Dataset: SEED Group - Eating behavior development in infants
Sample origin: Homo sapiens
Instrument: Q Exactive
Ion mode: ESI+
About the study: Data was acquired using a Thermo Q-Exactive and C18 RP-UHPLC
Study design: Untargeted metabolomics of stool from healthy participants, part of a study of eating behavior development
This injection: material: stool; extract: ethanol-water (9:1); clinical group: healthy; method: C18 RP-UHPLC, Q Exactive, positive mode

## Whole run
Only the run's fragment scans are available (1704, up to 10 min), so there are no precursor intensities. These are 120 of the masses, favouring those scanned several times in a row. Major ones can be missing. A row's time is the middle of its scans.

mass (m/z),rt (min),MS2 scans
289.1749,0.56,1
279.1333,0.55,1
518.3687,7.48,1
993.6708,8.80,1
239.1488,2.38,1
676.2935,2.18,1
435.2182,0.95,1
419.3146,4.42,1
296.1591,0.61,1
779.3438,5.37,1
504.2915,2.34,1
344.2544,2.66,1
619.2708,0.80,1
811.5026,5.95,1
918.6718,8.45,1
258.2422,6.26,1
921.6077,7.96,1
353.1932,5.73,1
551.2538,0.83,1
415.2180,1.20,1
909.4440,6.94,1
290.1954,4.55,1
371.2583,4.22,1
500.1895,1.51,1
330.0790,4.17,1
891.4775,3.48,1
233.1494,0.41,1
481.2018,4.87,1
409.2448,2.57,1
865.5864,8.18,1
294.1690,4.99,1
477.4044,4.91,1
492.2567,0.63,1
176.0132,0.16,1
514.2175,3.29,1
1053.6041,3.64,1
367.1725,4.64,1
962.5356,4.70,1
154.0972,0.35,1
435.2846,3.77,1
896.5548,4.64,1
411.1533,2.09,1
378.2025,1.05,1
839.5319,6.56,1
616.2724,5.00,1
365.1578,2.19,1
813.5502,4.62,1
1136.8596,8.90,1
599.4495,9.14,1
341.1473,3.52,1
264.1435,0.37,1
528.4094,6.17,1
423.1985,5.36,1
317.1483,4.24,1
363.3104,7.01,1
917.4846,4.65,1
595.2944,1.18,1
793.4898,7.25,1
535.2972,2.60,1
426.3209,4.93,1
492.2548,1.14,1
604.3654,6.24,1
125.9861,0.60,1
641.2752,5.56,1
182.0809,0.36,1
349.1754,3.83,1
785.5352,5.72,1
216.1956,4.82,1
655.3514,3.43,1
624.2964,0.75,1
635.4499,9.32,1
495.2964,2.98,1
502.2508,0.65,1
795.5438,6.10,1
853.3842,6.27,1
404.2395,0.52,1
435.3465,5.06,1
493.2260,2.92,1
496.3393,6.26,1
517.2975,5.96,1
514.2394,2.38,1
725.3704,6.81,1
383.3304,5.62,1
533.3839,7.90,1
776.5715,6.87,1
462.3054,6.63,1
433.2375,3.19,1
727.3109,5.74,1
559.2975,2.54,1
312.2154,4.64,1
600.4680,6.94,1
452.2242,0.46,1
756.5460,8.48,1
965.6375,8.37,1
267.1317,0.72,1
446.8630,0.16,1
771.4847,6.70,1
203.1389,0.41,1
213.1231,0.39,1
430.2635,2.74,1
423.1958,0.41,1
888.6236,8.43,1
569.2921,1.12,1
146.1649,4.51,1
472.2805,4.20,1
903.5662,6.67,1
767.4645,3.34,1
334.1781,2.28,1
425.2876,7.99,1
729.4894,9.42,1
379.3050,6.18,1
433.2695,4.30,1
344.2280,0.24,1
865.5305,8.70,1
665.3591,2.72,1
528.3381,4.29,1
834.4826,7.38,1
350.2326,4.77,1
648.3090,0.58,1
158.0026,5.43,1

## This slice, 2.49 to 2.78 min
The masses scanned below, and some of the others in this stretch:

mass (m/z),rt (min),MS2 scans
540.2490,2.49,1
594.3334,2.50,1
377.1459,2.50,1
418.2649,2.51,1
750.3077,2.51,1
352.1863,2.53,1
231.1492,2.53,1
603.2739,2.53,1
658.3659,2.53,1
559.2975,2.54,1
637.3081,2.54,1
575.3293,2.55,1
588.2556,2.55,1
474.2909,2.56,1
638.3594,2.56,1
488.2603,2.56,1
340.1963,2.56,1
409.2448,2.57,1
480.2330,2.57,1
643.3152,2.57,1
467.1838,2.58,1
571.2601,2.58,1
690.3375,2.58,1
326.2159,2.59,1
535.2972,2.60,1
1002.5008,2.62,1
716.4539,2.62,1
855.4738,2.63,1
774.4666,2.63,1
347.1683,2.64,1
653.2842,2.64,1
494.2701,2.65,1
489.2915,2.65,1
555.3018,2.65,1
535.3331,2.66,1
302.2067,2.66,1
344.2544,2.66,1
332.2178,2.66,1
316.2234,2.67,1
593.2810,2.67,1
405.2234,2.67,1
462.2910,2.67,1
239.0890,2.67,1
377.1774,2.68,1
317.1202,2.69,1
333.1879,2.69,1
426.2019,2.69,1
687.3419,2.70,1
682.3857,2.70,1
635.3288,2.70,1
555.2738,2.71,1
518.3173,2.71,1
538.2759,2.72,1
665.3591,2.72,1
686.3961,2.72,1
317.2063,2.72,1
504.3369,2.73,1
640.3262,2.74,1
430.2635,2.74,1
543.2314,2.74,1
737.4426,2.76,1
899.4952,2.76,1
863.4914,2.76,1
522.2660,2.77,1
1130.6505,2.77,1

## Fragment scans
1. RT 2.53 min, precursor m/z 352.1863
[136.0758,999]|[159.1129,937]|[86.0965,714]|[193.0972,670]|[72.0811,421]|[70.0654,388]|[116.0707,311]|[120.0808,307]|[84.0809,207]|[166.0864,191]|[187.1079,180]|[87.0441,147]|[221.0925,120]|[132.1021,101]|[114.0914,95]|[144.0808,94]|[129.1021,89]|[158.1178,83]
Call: C17H26N3O5+; most likely C17H25N3O5 as [M+H]+. No structure assigned.
Ranked candidates for C17H25N3O5 [M+H]+:
Gly-Tyr-Ile, CCC(C)C(NC(=O)C(Cc1ccc(O)cc1)NC(=O)CN)C(=O)O 0.11
Gly-Tyr-Leu, CC(C)CC(NC(=O)C(Cc1ccc(O)cc1)NC(=O)CN)C(=O)O 0.10
something else 0.79
Fragment ions:
70.0654 = C4H8N+
72.0811 = C4H10N+
84.0809 = C5H10N+
86.0965 = C5H12N+
87.0441 = C4H7O2+
114.0914 = C6H12NO+
116.0707 = C5H10NO2+
120.0808 = C8H10N+
129.1021 = C6H13N2O+
132.1021 = C6H14NO2+
136.0758 = C8H10NO+
144.0808 = C10H10N+
158.1178 = C8H16NO2+
159.1129 = C7H15N2O2+
166.0864 = C9H12NO2+
187.1079 = C8H15N2O3+
193.0972 = C10H13N2O2+
221.0925 = C11H13N2O3+

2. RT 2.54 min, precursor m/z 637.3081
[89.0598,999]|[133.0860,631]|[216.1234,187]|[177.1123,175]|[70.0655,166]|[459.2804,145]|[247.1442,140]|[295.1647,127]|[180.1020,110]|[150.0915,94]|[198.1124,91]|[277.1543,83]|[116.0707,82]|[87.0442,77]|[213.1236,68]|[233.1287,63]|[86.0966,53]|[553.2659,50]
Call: By mass alone: 150.0915 C9H12NO+, 116.0707 C5H10NO2+, 89.0598 C4H9O2+, 87.0442 C4H7O2+, 86.0966 C5H12N+, 70.0655 C4H8N+. Often a marker: 89.0598 (polyethylene glycol unit), 70.0655 (proline immonium); isomers are possible.

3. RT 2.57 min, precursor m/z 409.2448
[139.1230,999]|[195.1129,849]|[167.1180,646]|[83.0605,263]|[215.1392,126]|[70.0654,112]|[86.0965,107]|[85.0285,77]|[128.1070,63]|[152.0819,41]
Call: C20H33N4O5+; most likely C20H32N4O5 as [M+H]+. No structure assigned. Likely class: Carboxylic acids and derivatives.
Ranked candidates for C20H32N4O5 [M+H]+:
CC(C)C(NC(=O)C1CCCN1C(=O)C1CCCN1C(=O)C1CCCN1)C(=O)O (in silico) 0.07
CC(C)C(NC(=O)C1CCCN1C(=O)C1CCCN1)C(=O)N1CCCC1C(=O)O (in silico) 0.05
something else 0.88
Fragment ions:
70.0654 = C4H8N+
83.0605 = C4H7N2+
85.0285 = C4H5O2+
86.0965 = C5H12N+
128.1070 = C7H14NO+
139.1230 = C8H15N2+
152.0819 = C7H10N3O+
167.1180 = C9H15N2O+
195.1129 = C10H15N2O2+
215.1392 = C10H19N2O3+

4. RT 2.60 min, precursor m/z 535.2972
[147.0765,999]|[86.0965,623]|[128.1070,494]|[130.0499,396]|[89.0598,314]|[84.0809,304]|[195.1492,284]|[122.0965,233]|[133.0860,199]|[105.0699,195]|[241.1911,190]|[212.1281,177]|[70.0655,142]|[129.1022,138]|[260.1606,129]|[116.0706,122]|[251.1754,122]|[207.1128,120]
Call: C23H43N4O10+; most likely C23H42N4O10 as [M+H]+. No structure assigned.
Fragment ions:
70.0655 = C4H8N+
84.0809 = C5H10N+
86.0965 = C5H12N+
89.0598 = C4H9O2+
105.0699 = C8H9+
116.0706 = C5H10NO2+
122.0965 = C8H12N+
128.1070 = C7H14NO+
129.1022 = C6H13N2O+
130.0499 = C5H8NO3+
147.0765 = C5H11N2O3+
195.1492 = C11H19N2O+
207.1128 = C11H15N2O2+
212.1281 = C11H18NO3+
241.1911 = C13H25N2O2+
251.1754 = C14H23N2O2+
260.1606 = C11H22N3O4+

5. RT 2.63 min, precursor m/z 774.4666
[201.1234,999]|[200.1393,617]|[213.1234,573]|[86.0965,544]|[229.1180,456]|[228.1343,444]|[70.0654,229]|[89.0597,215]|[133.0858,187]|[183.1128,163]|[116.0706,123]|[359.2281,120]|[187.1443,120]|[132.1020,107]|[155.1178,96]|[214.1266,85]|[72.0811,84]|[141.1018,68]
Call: By mass alone: 155.1178 C8H15N2O+, 132.1020 C6H14NO2+, 116.0706 C5H10NO2+, 89.0597 C4H9O2+, 86.0965 C5H12N+, 72.0811 C4H10N+, 70.0654 C4H8N+. Often a marker: 89.0597 (polyethylene glycol unit), 86.0965 (leucine or isoleucine immonium), 70.0654 (proline immonium); isomers are possible.

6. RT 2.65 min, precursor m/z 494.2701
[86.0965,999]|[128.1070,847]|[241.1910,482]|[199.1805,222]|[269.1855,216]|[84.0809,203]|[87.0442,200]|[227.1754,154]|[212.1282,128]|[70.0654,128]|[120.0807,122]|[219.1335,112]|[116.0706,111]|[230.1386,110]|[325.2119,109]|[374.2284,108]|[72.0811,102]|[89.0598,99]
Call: Ion formula probably C21H40N3O10+.
Fragment ions:
70.0654 = C4H8N+
72.0811 = C4H10N+
84.0809 = C5H10N+
86.0965 = C5H12N+
87.0442 = C4H7O2+
89.0598 = C4H9O2+
116.0706 = C5H10NO2+
120.0807 = C8H10N+
128.1070 = C7H14NO+
199.1805 = C11H23N2O+
212.1282 = C11H18NO3+
219.1335 = C9H19N2O4+
227.1754 = C12H23N2O2+
230.1386 = C11H20NO4+
241.1910 = C13H25N2O2+
269.1855 = C14H25N2O3+
325.2119 = C17H29N2O4+
374.2284 = C17H32N3O6+

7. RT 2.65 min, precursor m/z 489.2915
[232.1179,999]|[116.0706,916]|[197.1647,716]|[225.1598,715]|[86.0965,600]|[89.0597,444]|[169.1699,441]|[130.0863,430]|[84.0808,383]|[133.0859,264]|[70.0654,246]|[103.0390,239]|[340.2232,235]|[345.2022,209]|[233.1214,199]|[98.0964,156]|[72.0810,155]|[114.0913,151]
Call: By mass alone: 169.1699 C10H21N2+, 130.0863 C6H12NO2+, 116.0706 C5H10NO2+, 114.0913 C6H12NO+, 103.0390 C4H7O3+, 98.0964 C6H12N+, 89.0597 C4H9O2+, 86.0965 C5H12N+, 84.0808 C5H10N+, 72.0810 C4H10N+, 70.0654 C4H8N+. Often a marker: 89.0597 (polyethylene glycol unit), 86.0965 (leucine or isoleucine immonium), 84.0808 (lysine or pipecolate immonium); isomers are possible. Tentative formulas, best first: C22H41N4O8+ 0.21.

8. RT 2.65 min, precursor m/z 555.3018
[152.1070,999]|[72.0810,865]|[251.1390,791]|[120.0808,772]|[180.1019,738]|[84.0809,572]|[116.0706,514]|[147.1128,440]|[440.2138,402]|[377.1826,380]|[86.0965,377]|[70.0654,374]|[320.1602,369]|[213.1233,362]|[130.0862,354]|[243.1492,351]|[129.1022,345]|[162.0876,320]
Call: By mass alone: 152.1070 C9H14NO+, 147.1128 C6H15N2O2+, 130.0862 C6H12NO2+, 129.1022 C6H13N2O+, 120.0808 C8H10N+, 116.0706 C5H10NO2+, 86.0965 C5H12N+, 84.0809 C5H10N+, 72.0810 C4H10N+, 70.0654 C4H8N+. Often a marker: 120.0808 (phenylalanine immonium), 86.0965 (leucine or isoleucine immonium), 84.0809 (lysine or pipecolate immonium); isomers are possible. Tentative formulas, best first: C26H43N4O9+ 0.17.

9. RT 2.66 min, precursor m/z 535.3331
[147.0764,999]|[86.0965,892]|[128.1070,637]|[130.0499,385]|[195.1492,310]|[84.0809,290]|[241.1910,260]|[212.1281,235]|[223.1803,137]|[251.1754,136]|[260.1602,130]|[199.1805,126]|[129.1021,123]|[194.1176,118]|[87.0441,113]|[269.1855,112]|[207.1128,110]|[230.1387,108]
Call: By mass alone: 147.0764 C5H11N2O3+, 130.0499 C5H8NO3+, 129.1021 C6H13N2O+, 128.1070 C7H14NO+, 87.0441 C4H7O2+, 86.0965 C5H12N+, 84.0809 C5H10N+. Often a marker: 86.0965 (leucine or isoleucine immonium), 84.0809 (lysine or pipecolate immonium); isomers are possible.

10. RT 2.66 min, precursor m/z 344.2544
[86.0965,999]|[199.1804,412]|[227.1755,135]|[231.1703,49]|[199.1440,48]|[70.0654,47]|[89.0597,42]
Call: C17H34N3O4+; most likely C17H33N3O4 as [M+H]+. No structure assigned.
Ranked candidates for C17H33N3O4 [M+H]+:
Ile-Ile-Val, CCC(C)C(N)C(=O)NC(C(=O)NC(C(=O)O)C(C)C)C(C)CC 0.18
Leu-Ile-Val, CCC(C)C(NC(=O)C(N)CC(C)C)C(=O)NC(C(=O)O)C(C)C 0.07
Ile-Leu-Val, CCC(C)C(N)C(=O)NC(CC(C)C)C(=O)NC(C(=O)O)C(C)C 0.07
Leu-Leu-Val, CC(C)CC(N)C(=O)NC(CC(C)C)C(=O)NC(C(=O)O)C(C)C 0.05
something else 0.63
Fragment ions:
70.0654 = C4H8N+
86.0965 = C5H12N+
199.1440 = C10H19N2O2+
199.1804 = C11H23N2O+
227.1755 = C12H23N2O2+
231.1703 = C11H23N2O3+

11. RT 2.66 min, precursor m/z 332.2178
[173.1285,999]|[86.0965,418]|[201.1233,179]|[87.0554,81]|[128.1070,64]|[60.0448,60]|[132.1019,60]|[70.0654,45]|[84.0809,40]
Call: C15H30N3O5+; most likely C15H29N3O5 as [M+H]+. No structure assigned. Likely class: Carboxylic acids and derivatives.
Ranked candidates for C15H29N3O5 [M+H]+:
Ser-Ile-Ile, CCC(C)C(NC(=O)C(NC(=O)C(N)CO)C(C)CC)C(=O)O 0.16
Ser-Ile-Leu, CCC(C)C(NC(=O)C(N)CO)C(=O)NC(CC(C)C)C(=O)O 0.10
Ser-Leu-Leu, CC(C)CC(NC(=O)C(CC(C)C)NC(=O)C(N)CO)C(=O)O 0.04
Ser-Leu-Ile, CCC(C)C(NC(=O)C(CC(C)C)NC(=O)C(N)CO)C(=O)O 0.04
something else 0.66
Fragment ions:
60.0448 = C2H6NO+
70.0654 = C4H8N+
84.0809 = C5H10N+
86.0965 = C5H12N+
87.0554 = C3H7N2O+
128.1070 = C7H14NO+
132.1019 = C6H14NO2+
173.1285 = C8H17N2O2+
201.1233 = C9H17N2O3+

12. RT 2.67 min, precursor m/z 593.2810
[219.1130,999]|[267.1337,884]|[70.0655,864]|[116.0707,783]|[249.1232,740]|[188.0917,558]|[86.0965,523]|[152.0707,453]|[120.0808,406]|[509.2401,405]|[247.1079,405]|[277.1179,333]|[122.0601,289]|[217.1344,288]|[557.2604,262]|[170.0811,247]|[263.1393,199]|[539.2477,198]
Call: Precursor loses 2 H2O to 557.2604. By mass alone: 170.0811 C8H12NO3+, 152.0707 C8H10NO2+, 122.0601 C7H8NO+, 120.0808 C8H10N+, 116.0707 C5H10NO2+, 86.0965 C5H12N+, 70.0655 C4H8N+. Often a marker: 120.0808 (phenylalanine immonium), 86.0965 (leucine or isoleucine immonium), 70.0655 (proline immonium); isomers are possible.

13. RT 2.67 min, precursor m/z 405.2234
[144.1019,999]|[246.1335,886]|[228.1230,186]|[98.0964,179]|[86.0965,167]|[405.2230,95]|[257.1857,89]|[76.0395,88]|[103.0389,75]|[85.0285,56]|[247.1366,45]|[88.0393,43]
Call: C18H33N2O8+; most likely C18H32N2O8 as [M+H]+. No structure assigned.
Fragment ions:
76.0395 = C2H6NO2+
85.0285 = C4H5O2+
86.0965 = C5H12N+
88.0393 = C3H6NO2+
98.0964 = C6H12N+
103.0389 = C4H7O3+
144.1019 = C7H14NO2+
228.1230 = C11H18NO4+
246.1335 = C11H20NO5+
257.1857 = C13H25N2O3+
405.2230 = C18H33N2O8+ (precursor)

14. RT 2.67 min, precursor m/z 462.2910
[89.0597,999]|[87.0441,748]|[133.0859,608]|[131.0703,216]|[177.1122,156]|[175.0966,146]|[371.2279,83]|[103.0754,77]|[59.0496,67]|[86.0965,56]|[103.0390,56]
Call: [M+NH4]+ of C19H40O11; a weak lead is OCCOCCOCCOCCOCCOCCOCCOCCOCCOCO or something close to it.
Fragment ions:
59.0496 = C3H7O+
87.0441 = C4H7O2+
89.0597 = C4H9O2+
103.0390 = C4H7O3+
103.0754 = C5H11O2+
131.0703 = C6H11O3+
175.0966 = C8H15O4+
177.1122 = C8H17O4+
371.2279 = C16H35O9+

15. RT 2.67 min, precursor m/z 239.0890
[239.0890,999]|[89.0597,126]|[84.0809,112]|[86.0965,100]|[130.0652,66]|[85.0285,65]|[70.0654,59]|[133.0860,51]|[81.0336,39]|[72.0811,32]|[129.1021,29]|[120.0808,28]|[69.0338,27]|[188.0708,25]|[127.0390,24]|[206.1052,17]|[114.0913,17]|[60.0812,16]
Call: By mass alone: 130.0652 C9H8N+, 129.1021 C6H13N2O+, 127.0390 C6H7O3+, 120.0808 C8H10N+, 89.0597 C4H9O2+, 86.0965 C5H12N+, 85.0285 C4H5O2+, 84.0809 C5H10N+, 81.0336 C5H5O+, 72.0811 C4H10N+, 70.0654 C4H8N+, 69.0338 C4H5O+, 60.0812 C3H10N+. Often a marker: 130.0652 (indole methylene), 120.0808 (phenylalanine immonium), 89.0597 (polyethylene glycol unit); isomers are possible.

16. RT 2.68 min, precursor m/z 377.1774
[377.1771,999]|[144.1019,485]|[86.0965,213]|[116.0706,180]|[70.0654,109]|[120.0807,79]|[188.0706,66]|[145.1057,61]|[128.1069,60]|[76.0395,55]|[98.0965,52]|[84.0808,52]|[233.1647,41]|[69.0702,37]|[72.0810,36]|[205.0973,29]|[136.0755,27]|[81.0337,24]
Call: By mass alone: 144.1019 C7H14NO2+, 136.0755 C8H10NO+, 128.1069 C7H14NO+, 120.0807 C8H10N+, 116.0706 C5H10NO2+, 98.0965 C6H12N+, 86.0965 C5H12N+, 84.0808 C5H10N+, 76.0395 C2H6NO2+, 72.0810 C4H10N+, 70.0654 C4H8N+, 69.0702 C5H9+. Often a marker: 120.0807 (phenylalanine immonium), 86.0965 (leucine or isoleucine immonium), 70.0654 (proline immonium); isomers are possible.

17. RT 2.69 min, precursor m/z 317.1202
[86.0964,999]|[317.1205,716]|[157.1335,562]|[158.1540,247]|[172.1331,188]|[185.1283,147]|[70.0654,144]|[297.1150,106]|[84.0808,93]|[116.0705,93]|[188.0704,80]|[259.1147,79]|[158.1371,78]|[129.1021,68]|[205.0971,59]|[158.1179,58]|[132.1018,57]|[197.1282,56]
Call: Precursor loses HF to 297.1150. By mass alone: 132.1018 C6H14NO2+, 129.1021 C6H13N2O+, 116.0705 C5H10NO2+, 86.0964 C5H12N+, 84.0808 C5H10N+, 70.0654 C4H8N+. Often a marker: 86.0964 (leucine or isoleucine immonium); isomers are possible. Tentative formulas, best first: C10H17N6O6+ 0.09.

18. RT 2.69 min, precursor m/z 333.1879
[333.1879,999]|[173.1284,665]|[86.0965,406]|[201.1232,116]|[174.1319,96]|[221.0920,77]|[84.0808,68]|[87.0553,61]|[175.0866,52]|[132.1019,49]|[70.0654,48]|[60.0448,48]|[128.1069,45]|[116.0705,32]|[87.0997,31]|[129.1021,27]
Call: By mass alone: 173.1284 C8H17N2O2+, 132.1019 C6H14NO2+, 128.1069 C7H14NO+, 87.0553 C3H7N2O+, 86.0965 C5H12N+, 84.0808 C5H10N+, 70.0654 C4H8N+, 60.0448 C2H6NO+. Often a marker: 86.0965 (leucine or isoleucine immonium); isomers are possible. Tentative formulas, best first: C12H25N6O5+ 0.29.

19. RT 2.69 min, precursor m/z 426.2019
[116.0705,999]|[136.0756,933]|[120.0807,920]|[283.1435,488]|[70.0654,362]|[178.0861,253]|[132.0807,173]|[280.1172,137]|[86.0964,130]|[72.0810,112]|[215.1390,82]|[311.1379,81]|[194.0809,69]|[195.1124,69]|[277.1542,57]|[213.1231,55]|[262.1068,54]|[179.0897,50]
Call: [M+H]+ of C23H27N3O5; probably Phe-Tyr-Pro, NC(Cc1ccccc1)C(=O)NC(Cc1ccc(O)cc1)C(=O)N1CCCC1C(=O)O or a near isomer. Likely class: Carboxylic acids and derivatives.
Fragment ions:
70.0654 = C4H8N+
72.0810 = C4H10N+
86.0964 = C5H12N+
116.0705 = C5H10NO2+
120.0807 = C8H10N+
132.0807 = C9H10N+
136.0756 = C8H10NO+
178.0861 = C10H12NO2+
194.0809 = C10H12NO3+
195.1124 = C10H15N2O2+
213.1231 = C10H17N2O3+
215.1390 = C10H19N2O3+
262.1068 = C14H16NO4+
277.1542 = C15H21N2O3+
280.1172 = C14H18NO5+
283.1435 = C17H19N2O2+
311.1379 = C18H19N2O3+

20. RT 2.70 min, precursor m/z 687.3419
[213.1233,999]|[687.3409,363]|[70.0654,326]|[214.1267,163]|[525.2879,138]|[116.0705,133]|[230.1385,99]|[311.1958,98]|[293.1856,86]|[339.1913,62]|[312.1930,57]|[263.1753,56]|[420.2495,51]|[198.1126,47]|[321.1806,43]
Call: Precursor loses C6H10O5 to 525.2879. By mass alone: 116.0705 C5H10NO2+, 70.0654 C4H8N+. Often a marker: 70.0654 (proline immonium); isomers are possible.

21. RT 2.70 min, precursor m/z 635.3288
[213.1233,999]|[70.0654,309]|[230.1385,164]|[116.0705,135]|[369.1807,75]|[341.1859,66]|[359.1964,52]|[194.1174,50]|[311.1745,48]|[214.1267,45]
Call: C31H47N4O10+; most likely C31H46N4O10 as [M+H]+. No structure assigned.
Ranked candidates for C31H46N4O10 [M+H]+:
CC(C)CC(NCC(=O)C(O)C(O)C(O)CO)C(=O)NC(Cc1ccccc1)C(=O)N1CCCC1C(=O)N1CCCC1C(=O)O (in silico) 0.11
something else 0.89
Fragment ions:
70.0654 = C4H8N+
116.0705 = C5H10NO2+
194.1174 = C11H16NO2+
213.1233 = C10H17N2O3+
230.1385 = C11H20NO4+
311.1745 = C19H23N2O2+
341.1859 = C20H25N2O3+
359.1964 = C20H27N2O4+
369.1807 = C21H25N2O4+

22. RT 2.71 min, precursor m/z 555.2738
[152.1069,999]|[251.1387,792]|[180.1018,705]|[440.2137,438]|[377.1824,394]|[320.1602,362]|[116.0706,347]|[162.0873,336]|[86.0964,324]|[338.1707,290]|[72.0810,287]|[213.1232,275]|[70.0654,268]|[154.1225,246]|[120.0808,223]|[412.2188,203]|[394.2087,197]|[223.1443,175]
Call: By mass alone: 154.1225 C9H16NO+, 152.1069 C9H14NO+, 120.0808 C8H10N+, 116.0706 C5H10NO2+, 86.0964 C5H12N+, 72.0810 C4H10N+, 70.0654 C4H8N+. Often a marker: 120.0808 (phenylalanine immonium), 86.0964 (leucine or isoleucine immonium), 70.0654 (proline immonium); isomers are possible.

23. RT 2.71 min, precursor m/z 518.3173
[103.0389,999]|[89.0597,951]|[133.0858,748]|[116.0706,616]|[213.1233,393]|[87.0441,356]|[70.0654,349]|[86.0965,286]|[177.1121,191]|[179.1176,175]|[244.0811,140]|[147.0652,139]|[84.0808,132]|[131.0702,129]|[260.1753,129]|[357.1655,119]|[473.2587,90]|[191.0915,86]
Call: Ion formula probably C22H48NO12+. A better scan would help confirm this.
Fragment ions:
87.0441 = C4H7O2+
89.0597 = C4H9O2+
103.0389 = C4H7O3+
131.0702 = C6H11O3+
147.0652 = C6H11O4+
177.1121 = C8H17O4+
191.0915 = C8H15O5+
244.0811 = C10H14NO6+
473.2587 = C20H41O12+

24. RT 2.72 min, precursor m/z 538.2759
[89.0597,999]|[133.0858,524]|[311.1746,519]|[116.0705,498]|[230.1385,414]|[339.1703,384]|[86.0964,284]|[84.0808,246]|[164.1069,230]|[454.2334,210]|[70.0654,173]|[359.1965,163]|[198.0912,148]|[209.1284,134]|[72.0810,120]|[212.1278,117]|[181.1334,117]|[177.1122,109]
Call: C26H40N3O9+; most likely C26H39N3O9 as [M+H]+. No structure assigned.
Ranked candidates for C26H39N3O9 [M+H]+:
CC(C)CC(NCC(=O)C(O)C(O)C(O)CO)C(=O)NC(Cc1ccccc1)C(=O)N1CCCC1C(=O)O (in silico) 0.10
something else 0.90
Fragment ions:
70.0654 = C4H8N+
72.0810 = C4H10N+
84.0808 = C5H10N+
86.0964 = C5H12N+
89.0597 = C4H9O2+
116.0705 = C5H10NO2+
164.1069 = C10H14NO+
177.1122 = C8H17O4+
181.1334 = C10H17N2O+
198.0912 = C13H12NO+
209.1284 = C11H17N2O2+
212.1278 = C11H18NO3+
230.1385 = C11H20NO4+
311.1746 = C19H23N2O2+
359.1965 = C20H27N2O4+
454.2334 = C25H32N3O5+

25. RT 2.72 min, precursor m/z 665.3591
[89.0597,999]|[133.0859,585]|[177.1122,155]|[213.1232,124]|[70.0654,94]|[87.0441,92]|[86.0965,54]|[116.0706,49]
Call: Ion formula probably C28H57O17+.
Fragment ions:
87.0441 = C4H7O2+
89.0597 = C4H9O2+
177.1122 = C8H17O4+

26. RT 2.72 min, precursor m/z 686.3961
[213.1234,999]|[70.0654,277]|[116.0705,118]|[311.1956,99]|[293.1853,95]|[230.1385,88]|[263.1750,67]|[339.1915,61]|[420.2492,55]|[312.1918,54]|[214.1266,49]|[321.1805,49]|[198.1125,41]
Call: By mass alone: 116.0705 C5H10NO2+, 70.0654 C4H8N+. Often a marker: 70.0654 (proline immonium); isomers are possible.

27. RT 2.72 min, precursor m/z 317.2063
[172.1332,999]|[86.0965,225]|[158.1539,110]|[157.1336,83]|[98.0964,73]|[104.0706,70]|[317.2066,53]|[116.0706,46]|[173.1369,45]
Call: C15H29N2O5+; most likely C15H28N2O5 as [M+H]+. No structure assigned. Likely class: Carboxylic acids and derivatives.
Fragment ions:
86.0965 = C5H12N+
98.0964 = C6H12N+
104.0706 = C4H10NO2+
116.0706 = C5H10NO2+
157.1336 = C8H17N2O+
158.1539 = C9H20NO+
172.1332 = C9H18NO2+
317.2066 = C15H29N2O5+ (precursor)

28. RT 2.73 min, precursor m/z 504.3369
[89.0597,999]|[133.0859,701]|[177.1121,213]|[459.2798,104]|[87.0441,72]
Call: Tentatively CCOCCOCCOCCOCCOCCOCCOCCOCCOCCOCCO (C22H46O11, [M+NH4]+). Likely class: Organooxygen compounds.
Ranked candidates for C22H46O11 [M+NH4]+:
CCOCCOCCOCCOCCOCCOCCOCCOCCOCCOCCO 0.64
OCCOCCOCCOCCOCCCCOCCOCCOCCOCCOCCO 0.03
something else 0.33
Fragment ions:
87.0441 = C4H7O2+
89.0597 = C4H9O2+
177.1121 = C8H17O4+
459.2798 = C20H43O11+

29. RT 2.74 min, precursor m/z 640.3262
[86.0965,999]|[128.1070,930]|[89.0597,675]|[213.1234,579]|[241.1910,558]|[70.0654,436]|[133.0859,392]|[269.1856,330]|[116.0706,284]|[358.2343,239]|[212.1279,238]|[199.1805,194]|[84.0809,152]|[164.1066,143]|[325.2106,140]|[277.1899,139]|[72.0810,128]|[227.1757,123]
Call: By mass alone: 128.1070 C7H14NO+, 116.0706 C5H10NO2+, 89.0597 C4H9O2+, 86.0965 C5H12N+, 84.0809 C5H10N+, 72.0810 C4H10N+, 70.0654 C4H8N+. Often a marker: 89.0597 (polyethylene glycol unit), 86.0965 (leucine or isoleucine immonium), 84.0809 (lysine or pipecolate immonium); isomers are possible. Tentative formulas, best first: C31H50N3O9S+ 0.14.

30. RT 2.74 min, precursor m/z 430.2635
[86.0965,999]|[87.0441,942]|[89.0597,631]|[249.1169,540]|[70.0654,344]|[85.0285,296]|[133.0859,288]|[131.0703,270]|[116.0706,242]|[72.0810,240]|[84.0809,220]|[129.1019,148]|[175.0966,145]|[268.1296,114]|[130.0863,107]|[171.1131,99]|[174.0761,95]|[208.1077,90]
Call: Ion formula probably C18H40NO10+. A better scan would help confirm this.
Fragment ions:
85.0285 = C4H5O2+
87.0441 = C4H7O2+
89.0597 = C4H9O2+
131.0703 = C6H11O3+
174.0761 = C7H12NO4+
175.0966 = C8H15O4+

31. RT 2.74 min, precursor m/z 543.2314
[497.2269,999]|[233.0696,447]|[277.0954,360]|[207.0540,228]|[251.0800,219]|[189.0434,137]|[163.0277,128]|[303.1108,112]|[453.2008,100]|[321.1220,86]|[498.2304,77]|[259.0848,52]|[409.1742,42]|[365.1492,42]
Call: Ion formula probably C26H36N2NaO9+. Another ion of the same compound would help confirm this.
Fragment ions:
251.0800 = C13H12N2NaO2+
259.0848 = C15H12N2NaO+
277.0954 = C15H14N2NaO2+
303.1108 = C17H16N2NaO2+
321.1220 = C17H18N2NaO3+
497.2269 = C25H34N2NaO7+

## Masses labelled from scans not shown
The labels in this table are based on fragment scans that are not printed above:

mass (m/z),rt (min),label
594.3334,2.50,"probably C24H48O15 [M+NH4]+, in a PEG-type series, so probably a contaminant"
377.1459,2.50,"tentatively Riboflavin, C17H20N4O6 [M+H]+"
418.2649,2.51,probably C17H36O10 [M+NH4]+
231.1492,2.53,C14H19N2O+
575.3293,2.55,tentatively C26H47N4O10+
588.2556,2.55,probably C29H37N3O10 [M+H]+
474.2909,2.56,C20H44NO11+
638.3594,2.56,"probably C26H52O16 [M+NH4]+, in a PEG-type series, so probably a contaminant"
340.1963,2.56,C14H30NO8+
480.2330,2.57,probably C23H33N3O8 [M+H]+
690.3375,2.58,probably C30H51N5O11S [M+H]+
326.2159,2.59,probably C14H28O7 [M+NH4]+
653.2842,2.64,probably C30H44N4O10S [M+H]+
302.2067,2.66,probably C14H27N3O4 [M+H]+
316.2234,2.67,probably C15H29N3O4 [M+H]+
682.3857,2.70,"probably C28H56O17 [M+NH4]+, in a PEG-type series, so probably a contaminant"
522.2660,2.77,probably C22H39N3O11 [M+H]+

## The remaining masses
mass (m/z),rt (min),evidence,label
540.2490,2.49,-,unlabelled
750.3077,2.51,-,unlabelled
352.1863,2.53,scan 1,probably C17H25N3O5 [M+H]+
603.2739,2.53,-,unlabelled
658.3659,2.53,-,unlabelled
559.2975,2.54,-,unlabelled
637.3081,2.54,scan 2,unlabelled
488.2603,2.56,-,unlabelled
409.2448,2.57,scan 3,probably C20H32N4O5 [M+H]+
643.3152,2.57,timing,"probably [M+Na]+ of the molecule that gives 638.3594 (C26H52O16), in a PEG-type series, so probably a contaminant"
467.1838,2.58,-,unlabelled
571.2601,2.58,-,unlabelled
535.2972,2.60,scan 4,probably C23H42N4O10 [M+H]+
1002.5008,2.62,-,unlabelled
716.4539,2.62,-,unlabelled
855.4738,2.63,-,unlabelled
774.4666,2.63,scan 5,unlabelled
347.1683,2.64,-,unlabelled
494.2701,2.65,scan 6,tentatively C21H40N3O10+
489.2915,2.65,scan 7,unlabelled
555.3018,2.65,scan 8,unlabelled
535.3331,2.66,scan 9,unlabelled
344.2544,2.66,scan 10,probably C17H33N3O4 [M+H]+
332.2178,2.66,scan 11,probably C15H29N3O5 [M+H]+
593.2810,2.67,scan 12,unlabelled
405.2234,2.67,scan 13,probably C18H32N2O8 [M+H]+
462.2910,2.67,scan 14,"tentatively OCCOCCOCCOCCOCCOCCOCCOCCOCCOCO or an isomer, C19H40O11 [M+NH4]+, usually a lab contaminant"
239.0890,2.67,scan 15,unlabelled
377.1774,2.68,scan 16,unlabelled
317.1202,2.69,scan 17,unlabelled
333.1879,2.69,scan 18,unlabelled
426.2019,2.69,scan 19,"likely Phe-Tyr-Pro or an isomer, C23H27N3O5 [M+H]+"
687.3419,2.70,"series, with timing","probably [M+Na]+ of the molecule that gives 682.3857 (C28H56O17), in a PEG-type series, so probably a contaminant"
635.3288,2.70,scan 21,probably C31H46N4O10 [M+H]+
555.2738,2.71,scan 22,unlabelled
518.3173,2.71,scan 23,tentatively C22H48NO12+
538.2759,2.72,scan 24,probably C26H39N3O9 [M+H]+
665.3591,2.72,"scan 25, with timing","probably [M+H]+ of the molecule that gives 682.3857 (C28H56O17), in a PEG-type series, so probably a contaminant"
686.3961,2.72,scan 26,unlabelled
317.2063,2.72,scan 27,probably C15H28N2O5 [M+H]+
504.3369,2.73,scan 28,"tentatively CCOCCOCCOCCOCCOCCOCCOCCOCCOCCOCCO, C22H46O11 [M+NH4]+, usually a lab contaminant"
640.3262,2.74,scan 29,unlabelled
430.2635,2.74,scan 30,tentatively C18H40NO10+
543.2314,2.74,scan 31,tentatively C26H36N2NaO9+
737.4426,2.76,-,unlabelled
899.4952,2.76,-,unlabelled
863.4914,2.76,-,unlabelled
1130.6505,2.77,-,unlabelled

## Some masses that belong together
- At 2.56 min, 2 masses probably come from one molecule, C26H52O16, in a PEG-type series, so probably a contaminant: 638.3594 [M+NH4]+ and 643.3152 [M+Na]+.
- At 2.70 min, 3 masses probably come from one molecule, C28H56O17, in a PEG-type series, so probably a contaminant: 682.3857 [M+NH4]+, 665.3591 [M+H]+ and 687.3419 [M+Na]+.